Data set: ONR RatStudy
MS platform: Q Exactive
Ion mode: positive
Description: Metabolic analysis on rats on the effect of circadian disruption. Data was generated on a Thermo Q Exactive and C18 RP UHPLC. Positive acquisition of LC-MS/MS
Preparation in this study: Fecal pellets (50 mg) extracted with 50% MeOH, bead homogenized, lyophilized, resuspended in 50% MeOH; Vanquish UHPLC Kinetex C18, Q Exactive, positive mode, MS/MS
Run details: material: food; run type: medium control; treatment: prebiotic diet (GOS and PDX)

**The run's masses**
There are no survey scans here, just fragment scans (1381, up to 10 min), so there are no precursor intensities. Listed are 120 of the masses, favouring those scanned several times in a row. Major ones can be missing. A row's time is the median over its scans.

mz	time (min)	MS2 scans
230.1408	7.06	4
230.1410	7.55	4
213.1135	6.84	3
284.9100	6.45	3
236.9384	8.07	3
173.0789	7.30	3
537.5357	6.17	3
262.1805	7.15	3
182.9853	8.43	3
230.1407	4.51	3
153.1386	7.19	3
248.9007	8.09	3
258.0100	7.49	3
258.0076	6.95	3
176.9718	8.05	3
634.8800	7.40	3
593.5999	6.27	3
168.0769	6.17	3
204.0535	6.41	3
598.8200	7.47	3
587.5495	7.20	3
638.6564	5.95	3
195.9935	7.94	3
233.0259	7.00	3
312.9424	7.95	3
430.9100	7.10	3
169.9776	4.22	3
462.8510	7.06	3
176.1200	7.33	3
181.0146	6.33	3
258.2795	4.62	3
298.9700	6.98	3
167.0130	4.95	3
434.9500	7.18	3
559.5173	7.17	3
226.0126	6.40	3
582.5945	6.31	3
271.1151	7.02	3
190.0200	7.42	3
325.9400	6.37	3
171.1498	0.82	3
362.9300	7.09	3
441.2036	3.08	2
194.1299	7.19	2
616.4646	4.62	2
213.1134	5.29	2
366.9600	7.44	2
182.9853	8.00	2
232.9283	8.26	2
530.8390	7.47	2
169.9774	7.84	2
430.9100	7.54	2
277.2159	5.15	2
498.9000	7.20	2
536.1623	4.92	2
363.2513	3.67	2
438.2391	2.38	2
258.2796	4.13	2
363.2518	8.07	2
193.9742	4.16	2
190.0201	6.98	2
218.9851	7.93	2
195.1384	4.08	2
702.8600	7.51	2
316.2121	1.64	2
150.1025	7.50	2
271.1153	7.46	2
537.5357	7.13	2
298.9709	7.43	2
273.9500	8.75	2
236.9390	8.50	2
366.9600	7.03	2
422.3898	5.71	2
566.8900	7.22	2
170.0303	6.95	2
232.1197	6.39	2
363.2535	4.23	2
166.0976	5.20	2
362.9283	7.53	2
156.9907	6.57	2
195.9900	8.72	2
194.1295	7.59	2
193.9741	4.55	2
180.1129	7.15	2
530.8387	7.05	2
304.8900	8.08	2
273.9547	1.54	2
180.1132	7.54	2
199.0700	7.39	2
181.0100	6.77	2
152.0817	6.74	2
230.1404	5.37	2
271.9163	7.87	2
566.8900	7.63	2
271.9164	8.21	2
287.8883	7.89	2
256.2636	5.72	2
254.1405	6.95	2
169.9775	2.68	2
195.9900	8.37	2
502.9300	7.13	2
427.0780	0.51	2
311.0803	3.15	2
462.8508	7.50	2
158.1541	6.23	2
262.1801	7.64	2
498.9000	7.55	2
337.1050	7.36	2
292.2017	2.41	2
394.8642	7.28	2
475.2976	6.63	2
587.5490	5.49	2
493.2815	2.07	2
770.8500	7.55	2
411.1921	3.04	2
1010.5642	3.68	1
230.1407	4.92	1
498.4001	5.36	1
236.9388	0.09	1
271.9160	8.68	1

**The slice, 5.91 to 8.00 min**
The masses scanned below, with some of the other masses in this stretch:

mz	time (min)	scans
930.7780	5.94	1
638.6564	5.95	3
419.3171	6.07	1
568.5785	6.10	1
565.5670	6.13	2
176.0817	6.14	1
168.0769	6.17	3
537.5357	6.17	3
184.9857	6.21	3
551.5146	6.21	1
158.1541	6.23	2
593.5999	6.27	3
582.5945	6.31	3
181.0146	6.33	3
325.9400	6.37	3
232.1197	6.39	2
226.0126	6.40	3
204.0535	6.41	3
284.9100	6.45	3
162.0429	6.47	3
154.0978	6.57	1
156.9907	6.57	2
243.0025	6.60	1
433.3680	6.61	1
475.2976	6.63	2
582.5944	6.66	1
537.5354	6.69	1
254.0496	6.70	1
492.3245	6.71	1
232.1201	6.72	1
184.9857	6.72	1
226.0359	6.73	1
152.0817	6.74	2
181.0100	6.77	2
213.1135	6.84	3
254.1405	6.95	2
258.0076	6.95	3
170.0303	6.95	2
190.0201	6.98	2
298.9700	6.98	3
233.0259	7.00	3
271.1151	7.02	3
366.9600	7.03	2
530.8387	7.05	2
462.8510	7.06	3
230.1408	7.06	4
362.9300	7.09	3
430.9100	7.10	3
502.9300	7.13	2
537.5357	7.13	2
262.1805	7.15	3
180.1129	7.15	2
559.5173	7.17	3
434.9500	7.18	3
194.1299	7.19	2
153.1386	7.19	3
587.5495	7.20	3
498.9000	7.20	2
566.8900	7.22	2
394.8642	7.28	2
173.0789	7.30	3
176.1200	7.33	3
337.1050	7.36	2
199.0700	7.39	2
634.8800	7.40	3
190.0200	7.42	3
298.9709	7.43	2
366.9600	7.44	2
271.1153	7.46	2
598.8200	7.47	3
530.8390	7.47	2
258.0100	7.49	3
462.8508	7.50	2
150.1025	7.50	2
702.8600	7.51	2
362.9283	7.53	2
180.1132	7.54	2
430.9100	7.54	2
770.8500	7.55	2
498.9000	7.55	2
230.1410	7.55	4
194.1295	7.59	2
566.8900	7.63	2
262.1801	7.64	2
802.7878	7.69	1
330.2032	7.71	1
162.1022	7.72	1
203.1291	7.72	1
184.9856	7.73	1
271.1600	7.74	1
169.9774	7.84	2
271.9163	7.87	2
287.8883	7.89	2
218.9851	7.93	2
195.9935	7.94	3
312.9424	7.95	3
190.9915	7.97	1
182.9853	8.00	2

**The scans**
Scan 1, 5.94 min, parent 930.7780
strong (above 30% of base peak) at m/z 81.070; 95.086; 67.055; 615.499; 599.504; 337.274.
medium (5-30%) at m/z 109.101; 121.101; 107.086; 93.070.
Best ion formula, uncertain: C57H104NO8+.
Assigned peaks:
  615.499 C39H67O5+
  599.504 C39H67O4+
  337.274 C21H37O3+
  121.101 C9H13+
  109.101 C8H13+
  107.086 C8H11+
  95.086 C7H11+
  93.070 C7H9+
  81.070 C6H9+
  67.055 C5H7+

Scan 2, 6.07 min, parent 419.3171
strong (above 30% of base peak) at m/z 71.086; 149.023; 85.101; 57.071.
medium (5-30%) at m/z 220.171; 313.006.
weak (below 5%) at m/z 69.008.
Likely formula C26H42O4 ([M+H]+, ion C26H43O4+). (p = 0.97).
Assigned peaks:
  149.023 C8H5O3+
  85.101 C6H13+
  71.086 C5H11+
  57.071 C4H9+

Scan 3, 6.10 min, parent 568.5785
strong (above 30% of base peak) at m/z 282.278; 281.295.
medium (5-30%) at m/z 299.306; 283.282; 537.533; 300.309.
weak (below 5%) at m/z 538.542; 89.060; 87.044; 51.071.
[M+NH4]+ of C35H70N2O2; a weak lead is N-[2-(hexadecanoylamino)ethyl]heptadecanamide, CCCCCCCCCCCCCCCCC(=O)NCCNC(=O)CCCCCCCCCCCCCCC or something close to it. (p = 0.60).
Assigned peaks:
  537.533 C34H69N2O2+ loss of CH5N
  299.306 C18H39N2O+
  282.278 C18H36NO+
  281.295 C18H37N2+

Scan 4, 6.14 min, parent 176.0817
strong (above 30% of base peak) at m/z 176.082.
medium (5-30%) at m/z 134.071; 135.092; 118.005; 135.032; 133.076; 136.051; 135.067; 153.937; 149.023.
Composition C9H10N3O+; not identified further.

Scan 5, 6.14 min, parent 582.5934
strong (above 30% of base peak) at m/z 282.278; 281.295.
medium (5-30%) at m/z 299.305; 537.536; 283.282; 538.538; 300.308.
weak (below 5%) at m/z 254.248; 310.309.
Likely N-[2-(hexadecanoylamino)ethyl]octadecanamide, CCCCCCCCCCCCCCCCCC(=O)NCCNC(=O)CCCCCCCCCCCCCCC or a close isomer (C36H72N2O2, [M+NH4]+). (p = 0.72).
Assigned peaks:
  537.536 C34H69N2O2+ loss of C2H7N
  299.305 C18H39N2O+
  282.278 C18H36NO+
  281.295 C18H37N2+

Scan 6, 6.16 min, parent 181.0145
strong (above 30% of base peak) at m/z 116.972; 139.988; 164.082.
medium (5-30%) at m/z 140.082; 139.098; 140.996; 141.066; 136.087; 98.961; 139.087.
Reads as nickel adduct ion (NiC6H9N3+). (p = 0.54)

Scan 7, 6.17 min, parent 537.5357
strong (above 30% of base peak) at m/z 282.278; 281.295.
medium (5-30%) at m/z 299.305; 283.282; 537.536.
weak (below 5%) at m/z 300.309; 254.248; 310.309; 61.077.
[M+H]+ of C34H68N2O2; a weak lead is N-[2-(hexadecanoylamino)ethyl]hexadecanamide, CCCCCCCCCCCCCCCC(=O)NCCNC(=O)CCCCCCCCCCCCCCC or something close to it. (p = 0.68). Class: Fatty Acyls.
Assigned peaks:
  537.536 C34H69N2O2+ (precursor)
  299.305 C18H39N2O+
  282.278 C18H36NO+
  281.295 C18H37N2+

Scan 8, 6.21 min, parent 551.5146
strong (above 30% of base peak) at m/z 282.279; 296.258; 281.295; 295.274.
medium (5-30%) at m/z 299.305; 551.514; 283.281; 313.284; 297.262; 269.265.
Best ion formula, uncertain: C34H67N2O3+. (p = 0.84).
Assigned peaks:
  551.514 C34H67N2O3+ (precursor)
  313.284 C18H37N2O2+
  299.305 C18H39N2O+
  296.258 C18H34NO2+
  295.274 C18H35N2O+
  282.279 C18H36NO+
  281.295 C18H37N2+

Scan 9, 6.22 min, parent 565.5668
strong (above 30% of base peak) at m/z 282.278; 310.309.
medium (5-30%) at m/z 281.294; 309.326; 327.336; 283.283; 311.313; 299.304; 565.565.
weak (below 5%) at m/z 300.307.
Likely N-[2-(hexadecanoylamino)ethyl]octadecanamide, CCCCCCCCCCCCCCCCCC(=O)NCCNC(=O)CCCCCCCCCCCCCCC or a close isomer (C36H72N2O2, [M+H]+). (p = 0.73).
Assigned peaks:
  565.565 C36H73N2O2+ (precursor)
  327.336 C20H43N2O+
  310.309 C20H40NO+
  309.326 C20H41N2+
  299.304 C18H39N2O+
  282.278 C18H36NO+
  281.294 C18H37N2+

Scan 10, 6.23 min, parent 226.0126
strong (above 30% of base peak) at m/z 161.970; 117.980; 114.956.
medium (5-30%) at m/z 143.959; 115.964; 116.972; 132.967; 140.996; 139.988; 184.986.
Likely inorganic or metal-containing ion. (p = 0.80)

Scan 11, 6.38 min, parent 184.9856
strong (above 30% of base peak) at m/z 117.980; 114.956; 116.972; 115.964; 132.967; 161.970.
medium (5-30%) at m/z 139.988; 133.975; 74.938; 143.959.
Likely inorganic or metal-containing ion. (p = 0.80)

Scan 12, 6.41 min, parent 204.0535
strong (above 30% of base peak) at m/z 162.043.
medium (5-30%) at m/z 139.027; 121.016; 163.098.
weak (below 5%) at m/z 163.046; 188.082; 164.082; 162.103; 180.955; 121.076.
Best ion formula, uncertain: C8H11KN3O+. Another ion of the same compound would help confirm this. (p = 0.84).
Assigned peaks:
  162.043 C6H9KN3+ loss of C2H2O
  139.027 C4H8KN2O+ loss of C4H3N
  121.016 C4H6KN2+ loss of C4H5NO

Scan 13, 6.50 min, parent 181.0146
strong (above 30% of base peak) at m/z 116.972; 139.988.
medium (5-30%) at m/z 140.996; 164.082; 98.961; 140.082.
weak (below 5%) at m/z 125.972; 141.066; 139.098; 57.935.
Reads as nickel adduct ion (NiC6H9N3+). (p = 0.54)

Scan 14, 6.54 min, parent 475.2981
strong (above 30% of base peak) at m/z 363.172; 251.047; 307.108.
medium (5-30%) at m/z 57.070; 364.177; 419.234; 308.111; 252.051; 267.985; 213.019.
Likely formula C28H43O4P ([M+H]+, ion C28H44O4P+). (p = 0.90). Class: Organic phosphoric acids and derivatives.
Assigned peaks:
  419.234 C24H36O4P+ loss of C4H8
  363.172 C20H28O4P+
  307.108 C16H20O4P+
  251.047 C12H12O4P+
  57.070 C4H9+

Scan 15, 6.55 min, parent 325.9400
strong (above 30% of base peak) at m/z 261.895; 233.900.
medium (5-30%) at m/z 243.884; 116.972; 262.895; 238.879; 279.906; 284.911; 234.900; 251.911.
Likely inorganic or metal-containing ion. (p = 0.80)

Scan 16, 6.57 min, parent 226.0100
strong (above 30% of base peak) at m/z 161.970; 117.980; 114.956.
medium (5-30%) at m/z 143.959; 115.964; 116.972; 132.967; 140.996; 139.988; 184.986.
Likely inorganic or metal-containing ion. (p = 0.80)

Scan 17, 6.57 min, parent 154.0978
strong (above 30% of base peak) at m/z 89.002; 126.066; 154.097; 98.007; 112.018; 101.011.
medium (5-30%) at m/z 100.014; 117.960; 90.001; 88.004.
Likely formula C7H11N3O ([M+H]+, ion C7H12N3O+). Some main peaks are unassigned, so the spectrum may be mixed.

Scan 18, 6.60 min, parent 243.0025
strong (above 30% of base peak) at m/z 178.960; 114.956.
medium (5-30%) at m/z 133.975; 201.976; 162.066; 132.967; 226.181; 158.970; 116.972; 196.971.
Likely inorganic or metal-containing ion. (p = 0.80)

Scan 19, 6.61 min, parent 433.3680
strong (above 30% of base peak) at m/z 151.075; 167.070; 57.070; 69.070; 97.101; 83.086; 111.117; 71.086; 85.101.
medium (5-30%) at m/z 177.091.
Best ion formula, uncertain: C28H49O3+. This scan alone may not settle the call. (p = 0.87).
Assigned peaks:
  177.091 C11H13O2+
  167.070 C9H11O3+
  151.075 C9H11O2+
  111.117 C8H15+
  97.101 C7H13+
  85.101 C6H13+
  83.086 C6H11+
  71.086 C5H11+
  69.070 C5H9+
  57.070 C4H9+

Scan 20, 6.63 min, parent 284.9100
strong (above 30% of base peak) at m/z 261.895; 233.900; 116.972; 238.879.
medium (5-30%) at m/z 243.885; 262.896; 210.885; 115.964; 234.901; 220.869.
Likely inorganic or metal-containing ion. (p = 0.80)

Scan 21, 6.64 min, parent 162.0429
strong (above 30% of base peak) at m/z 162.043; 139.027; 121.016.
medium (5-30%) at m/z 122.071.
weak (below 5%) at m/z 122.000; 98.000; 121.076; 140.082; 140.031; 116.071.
Reads as calcium adduct ion (CaC2H10N4O2+). (p = 0.67)

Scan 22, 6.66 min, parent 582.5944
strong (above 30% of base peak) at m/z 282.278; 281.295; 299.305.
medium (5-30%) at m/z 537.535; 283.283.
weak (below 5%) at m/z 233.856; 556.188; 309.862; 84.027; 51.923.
[M+NH4]+ of C36H72N2O2; a weak lead is N-[2-(hexadecanoylamino)ethyl]octadecanamide, CCCCCCCCCCCCCCCCCC(=O)NCCNC(=O)CCCCCCCCCCCCCCC or something close to it. (p = 0.54).
Assigned peaks:
  537.535 C34H69N2O2+ loss of C2H7N
  299.305 C18H39N2O+
  282.278 C18H36NO+
  281.295 C18H37N2+

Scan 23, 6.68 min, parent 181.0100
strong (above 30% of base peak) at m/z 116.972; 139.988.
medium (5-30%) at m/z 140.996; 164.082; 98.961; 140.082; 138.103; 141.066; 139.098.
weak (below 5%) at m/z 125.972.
Likely inorganic or metal-containing ion. This scan alone may not settle the call. (p = 0.71)

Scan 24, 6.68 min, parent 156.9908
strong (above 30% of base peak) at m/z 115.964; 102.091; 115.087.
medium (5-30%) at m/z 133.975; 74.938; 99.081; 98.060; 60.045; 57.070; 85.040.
Likely inorganic or metal-containing ion. This scan alone may not settle the call. (p = 0.77)

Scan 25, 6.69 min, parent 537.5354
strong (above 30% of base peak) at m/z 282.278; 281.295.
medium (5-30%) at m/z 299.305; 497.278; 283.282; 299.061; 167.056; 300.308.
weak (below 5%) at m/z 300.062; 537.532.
[M+H]+ of C34H68N2O2; a weak lead is N-[2-(hexadecanoylamino)ethyl]hexadecanamide, CCCCCCCCCCCCCCCC(=O)NCCNC(=O)CCCCCCCCCCCCCCC or something close to it. This scan alone may not settle the call. (p = 0.62).
Assigned peaks:
  537.532 C34H69N2O2+ (precursor)
  299.305 C18H39N2O+
  282.278 C18H36NO+
  281.295 C18H37N2+

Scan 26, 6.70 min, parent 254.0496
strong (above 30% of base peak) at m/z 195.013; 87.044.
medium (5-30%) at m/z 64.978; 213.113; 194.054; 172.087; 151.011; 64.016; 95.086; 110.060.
Low-mass fragments fit 95.086 C7H11+, 87.044 C4H7O2+.

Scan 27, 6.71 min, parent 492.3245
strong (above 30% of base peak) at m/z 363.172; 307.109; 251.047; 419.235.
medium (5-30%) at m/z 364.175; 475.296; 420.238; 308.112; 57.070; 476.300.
Comes out with scan 14, and together they fit one molecule, C28H43O4P, as [M+H]+ there and [M+NH4]+ here. [M+NH4]+ of C28H43O4P; best candidate, uncertain: bis(2,4-ditert-butylphenyl) hydrogen phosphate, CC(C)(C)c1ccc(OP(=O)(O)Oc2ccc(C(C)(C)C)cc2C(C)(C)C)c(C(C)(C)C)c1. (p = 0.64).
Ranked candidates for C28H43O4P [M+NH4]+:
  bis(2,4-ditert-butylphenyl) hydrogen phosphate, CC(C)(C)c1ccc(OP(=O)(O)Oc2ccc(C(C)(C)C)cc2C(C)(C)C)c(C(C)(C)C)c1 0.64
  bis(2,6-ditert-butylphenyl) hydrogen phosphate, CC(C)(C)c1cccc(C(C)(C)C)c1OP(=O)(O)Oc1c(C(C)(C)C)cccc1C(C)(C)C 0.04
  bis(3,5-ditert-butylphenyl) hydrogen phosphate, CC(C)(C)c1cc(OP(=O)(O)Oc2cc(C(C)(C)C)cc(C(C)(C)C)c2)cc(C(C)(C)C)c1 0.03
  not listed 0.29
Assigned peaks:
  475.296 C28H44O4P+ loss of NH3
  419.235 C24H36O4P+ loss of C4H11N
  363.172 C20H28O4P+
  307.109 C16H20O4P+
  251.047 C12H12O4P+
  57.070 C4H9+

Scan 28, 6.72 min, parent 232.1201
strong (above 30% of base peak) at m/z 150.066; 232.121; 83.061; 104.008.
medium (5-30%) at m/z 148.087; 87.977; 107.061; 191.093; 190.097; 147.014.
Likely formula C11H13N5O ([M+H]+, ion C11H14N5O+). This scan alone may not settle the call. (p = 0.78).
Assigned peaks:
  232.121 C11H14N5O+ (precursor)
  191.093 C9H11N4O+ loss of C2H3N
  190.097 C10H12N3O+ loss of CH2N2
  150.066 C7H8N3O+ loss of C4H6N2
  148.087 C8H10N3+ loss of C3H4N2O
  107.061 C6H7N2+
  83.061 C4H7N2+

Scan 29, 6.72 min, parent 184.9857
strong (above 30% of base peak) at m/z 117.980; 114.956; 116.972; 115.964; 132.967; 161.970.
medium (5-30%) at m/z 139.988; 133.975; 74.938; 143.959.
Likely inorganic or metal-containing ion. (p = 0.80)

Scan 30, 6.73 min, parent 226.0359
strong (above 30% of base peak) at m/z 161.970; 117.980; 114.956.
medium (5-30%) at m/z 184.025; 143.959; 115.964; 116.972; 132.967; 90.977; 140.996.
Likely inorganic or metal-containing ion. (p = 0.80)

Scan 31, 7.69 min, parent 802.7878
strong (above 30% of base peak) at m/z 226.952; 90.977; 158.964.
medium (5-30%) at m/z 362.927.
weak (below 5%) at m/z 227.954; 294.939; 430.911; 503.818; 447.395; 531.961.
Reads as salt cluster ion (C9H13O20Cl2Na11K+). (p = 0.68)

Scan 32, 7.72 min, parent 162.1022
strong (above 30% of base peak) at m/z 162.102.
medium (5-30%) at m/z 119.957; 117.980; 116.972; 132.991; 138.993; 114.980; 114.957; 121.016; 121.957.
Best ion formula, uncertain: C9H12N3+. This scan alone may not settle the call.

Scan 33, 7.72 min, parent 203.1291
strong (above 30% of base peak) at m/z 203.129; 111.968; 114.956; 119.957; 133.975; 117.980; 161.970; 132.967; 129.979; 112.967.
Best ion formula, uncertain: C11H15N4+. This scan alone may not settle the call. Some main peaks are unassigned, so the spectrum may be mixed.

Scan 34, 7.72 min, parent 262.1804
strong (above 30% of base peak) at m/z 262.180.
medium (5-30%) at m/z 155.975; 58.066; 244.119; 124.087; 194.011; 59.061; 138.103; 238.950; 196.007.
Composition C16H24NO2+; not identified further. This scan alone may not settle the call.

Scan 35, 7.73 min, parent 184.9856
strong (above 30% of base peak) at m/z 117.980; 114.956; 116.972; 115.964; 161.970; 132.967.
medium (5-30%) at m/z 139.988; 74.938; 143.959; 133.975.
Likely inorganic or metal-containing ion. (p = 0.80)

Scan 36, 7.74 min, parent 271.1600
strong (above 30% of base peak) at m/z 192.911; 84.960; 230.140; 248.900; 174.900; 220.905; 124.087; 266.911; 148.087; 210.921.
Unassigned.

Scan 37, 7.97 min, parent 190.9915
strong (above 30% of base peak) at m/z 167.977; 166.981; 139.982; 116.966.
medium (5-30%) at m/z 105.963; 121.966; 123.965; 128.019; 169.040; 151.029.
Likely inorganic or metal-containing ion. (p = 0.80)

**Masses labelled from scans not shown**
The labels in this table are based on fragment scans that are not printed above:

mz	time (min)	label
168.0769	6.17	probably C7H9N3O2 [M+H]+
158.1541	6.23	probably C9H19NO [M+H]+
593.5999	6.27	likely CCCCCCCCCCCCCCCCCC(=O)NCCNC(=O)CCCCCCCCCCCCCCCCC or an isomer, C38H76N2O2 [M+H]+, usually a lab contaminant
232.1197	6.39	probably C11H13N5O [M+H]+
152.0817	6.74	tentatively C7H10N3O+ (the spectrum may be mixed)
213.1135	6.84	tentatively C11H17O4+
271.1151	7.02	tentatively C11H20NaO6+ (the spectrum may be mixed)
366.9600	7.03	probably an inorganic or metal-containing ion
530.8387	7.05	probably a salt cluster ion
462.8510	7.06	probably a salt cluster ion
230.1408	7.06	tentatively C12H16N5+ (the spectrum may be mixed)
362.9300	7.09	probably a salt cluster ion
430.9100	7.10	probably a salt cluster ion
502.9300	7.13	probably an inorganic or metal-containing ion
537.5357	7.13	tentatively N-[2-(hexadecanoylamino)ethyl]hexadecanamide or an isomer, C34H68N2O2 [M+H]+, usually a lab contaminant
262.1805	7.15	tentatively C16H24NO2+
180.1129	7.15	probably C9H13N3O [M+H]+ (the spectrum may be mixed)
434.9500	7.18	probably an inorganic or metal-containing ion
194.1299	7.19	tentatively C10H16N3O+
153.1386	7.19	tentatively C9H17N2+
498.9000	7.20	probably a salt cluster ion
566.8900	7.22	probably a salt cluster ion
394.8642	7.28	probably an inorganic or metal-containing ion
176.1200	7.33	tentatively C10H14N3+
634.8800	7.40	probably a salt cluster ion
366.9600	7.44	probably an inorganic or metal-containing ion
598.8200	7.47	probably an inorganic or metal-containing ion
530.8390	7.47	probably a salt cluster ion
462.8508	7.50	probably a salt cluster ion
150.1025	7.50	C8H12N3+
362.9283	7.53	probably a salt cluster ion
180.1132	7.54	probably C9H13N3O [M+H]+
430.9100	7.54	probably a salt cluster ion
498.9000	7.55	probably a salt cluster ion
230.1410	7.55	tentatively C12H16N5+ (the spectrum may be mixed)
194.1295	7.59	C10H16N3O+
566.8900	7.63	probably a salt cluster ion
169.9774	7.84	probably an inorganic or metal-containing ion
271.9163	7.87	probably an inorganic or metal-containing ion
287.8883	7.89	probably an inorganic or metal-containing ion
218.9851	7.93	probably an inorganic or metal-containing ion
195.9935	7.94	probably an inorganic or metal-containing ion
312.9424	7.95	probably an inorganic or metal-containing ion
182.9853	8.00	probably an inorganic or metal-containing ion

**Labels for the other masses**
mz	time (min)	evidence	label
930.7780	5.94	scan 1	tentatively C57H104NO8+
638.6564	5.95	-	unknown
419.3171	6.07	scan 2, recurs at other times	probably C26H42O4 [M+H]+ (perhaps background, or a peak's tail)
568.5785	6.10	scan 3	tentatively N-[2-(hexadecanoylamino)ethyl]heptadecanamide or an isomer, C35H70N2O2 [M+NH4]+, usually a lab contaminant
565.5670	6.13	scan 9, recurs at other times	likely N-[2-(hexadecanoylamino)ethyl]octadecanamide or an isomer, C36H72N2O2 [M+H]+, usually a lab contaminant (perhaps background, or a peak's tail)
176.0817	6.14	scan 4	probably C9H10N3O+
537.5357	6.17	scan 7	tentatively N-[2-(hexadecanoylamino)ethyl]hexadecanamide or an isomer, C34H68N2O2 [M+H]+, usually a lab contaminant
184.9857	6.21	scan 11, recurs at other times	probably an inorganic or metal-containing ion (perhaps background, or a peak's tail)
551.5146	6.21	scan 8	tentatively C34H67N2O3+
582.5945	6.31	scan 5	likely N-[2-(hexadecanoylamino)ethyl]octadecanamide or an isomer, C36H72N2O2 [M+NH4]+, usually a lab contaminant
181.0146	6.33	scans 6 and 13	probably a nickel adduct ion
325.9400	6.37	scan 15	probably an inorganic or metal-containing ion
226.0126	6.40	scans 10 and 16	probably an inorganic or metal-containing ion
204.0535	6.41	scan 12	tentatively C8H11KN3O+
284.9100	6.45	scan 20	probably an inorganic or metal-containing ion
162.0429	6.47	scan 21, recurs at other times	probably a calcium adduct ion (perhaps background, or a peak's tail)
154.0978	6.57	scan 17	probably C7H11N3O [M+H]+ (the spectrum may be mixed)
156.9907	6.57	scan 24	probably an inorganic or metal-containing ion
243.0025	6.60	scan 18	probably an inorganic or metal-containing ion
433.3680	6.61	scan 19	tentatively C28H49O3+
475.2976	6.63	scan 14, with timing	probably [M+H]+ of the molecule that gives 492.3245 (C28H43O4P), usually a lab contaminant
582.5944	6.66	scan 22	tentatively N-[2-(hexadecanoylamino)ethyl]octadecanamide or an isomer, C36H72N2O2 [M+NH4]+, usually a lab contaminant
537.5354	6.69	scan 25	tentatively N-[2-(hexadecanoylamino)ethyl]hexadecanamide or an isomer, C34H68N2O2 [M+H]+, usually a lab contaminant
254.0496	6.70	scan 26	unknown
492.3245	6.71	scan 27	tentatively bis(2,4-ditert-butylphenyl) hydrogen phosphate, C28H43O4P [M+NH4]+, usually a lab contaminant
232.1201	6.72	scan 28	probably C11H13N5O [M+H]+
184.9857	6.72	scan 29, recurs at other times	probably an inorganic or metal-containing ion (perhaps background, or a peak's tail)
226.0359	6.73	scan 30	probably an inorganic or metal-containing ion
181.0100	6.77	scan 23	probably an inorganic or metal-containing ion
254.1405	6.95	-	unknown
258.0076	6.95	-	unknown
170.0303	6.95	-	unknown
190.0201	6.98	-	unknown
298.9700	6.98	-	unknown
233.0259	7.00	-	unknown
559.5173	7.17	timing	probably [M+Na]+ of the molecule that gives 537.5357 (tentatively N-[2-(hexadecanoylamino)ethyl]hexadecanamide or an isomer), usually a lab contaminant
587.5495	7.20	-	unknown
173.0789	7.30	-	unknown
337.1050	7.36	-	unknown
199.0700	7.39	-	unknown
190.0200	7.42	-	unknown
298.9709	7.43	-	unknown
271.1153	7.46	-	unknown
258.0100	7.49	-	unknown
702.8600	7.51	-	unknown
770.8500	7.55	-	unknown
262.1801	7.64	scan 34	probably C16H24NO2+
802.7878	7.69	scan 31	probably a salt cluster ion
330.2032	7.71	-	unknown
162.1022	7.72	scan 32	tentatively C9H12N3+
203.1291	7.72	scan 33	tentatively C11H15N4+ (the spectrum may be mixed)
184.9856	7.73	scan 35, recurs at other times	probably an inorganic or metal-containing ion (perhaps background, or a peak's tail)
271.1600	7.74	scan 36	unknown
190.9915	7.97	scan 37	probably an inorganic or metal-containing ion

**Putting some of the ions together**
- At 6.71 min, 2 masses probably come from one molecule, tentatively bis(2,4-ditert-butylphenyl) hydrogen phosphate (C28H43O4P), usually a lab contaminant: 492.3245 [M+NH4]+ and 475.2976 [M+H]+.
- At 7.13 min, 2 masses probably come from one molecule, tentatively N-[2-(hexadecanoylamino)ethyl]hexadecanamide or an isomer (C34H68N2O2), usually a lab contaminant: 537.5357 [M+H]+ and 559.5173 [M+Na]+.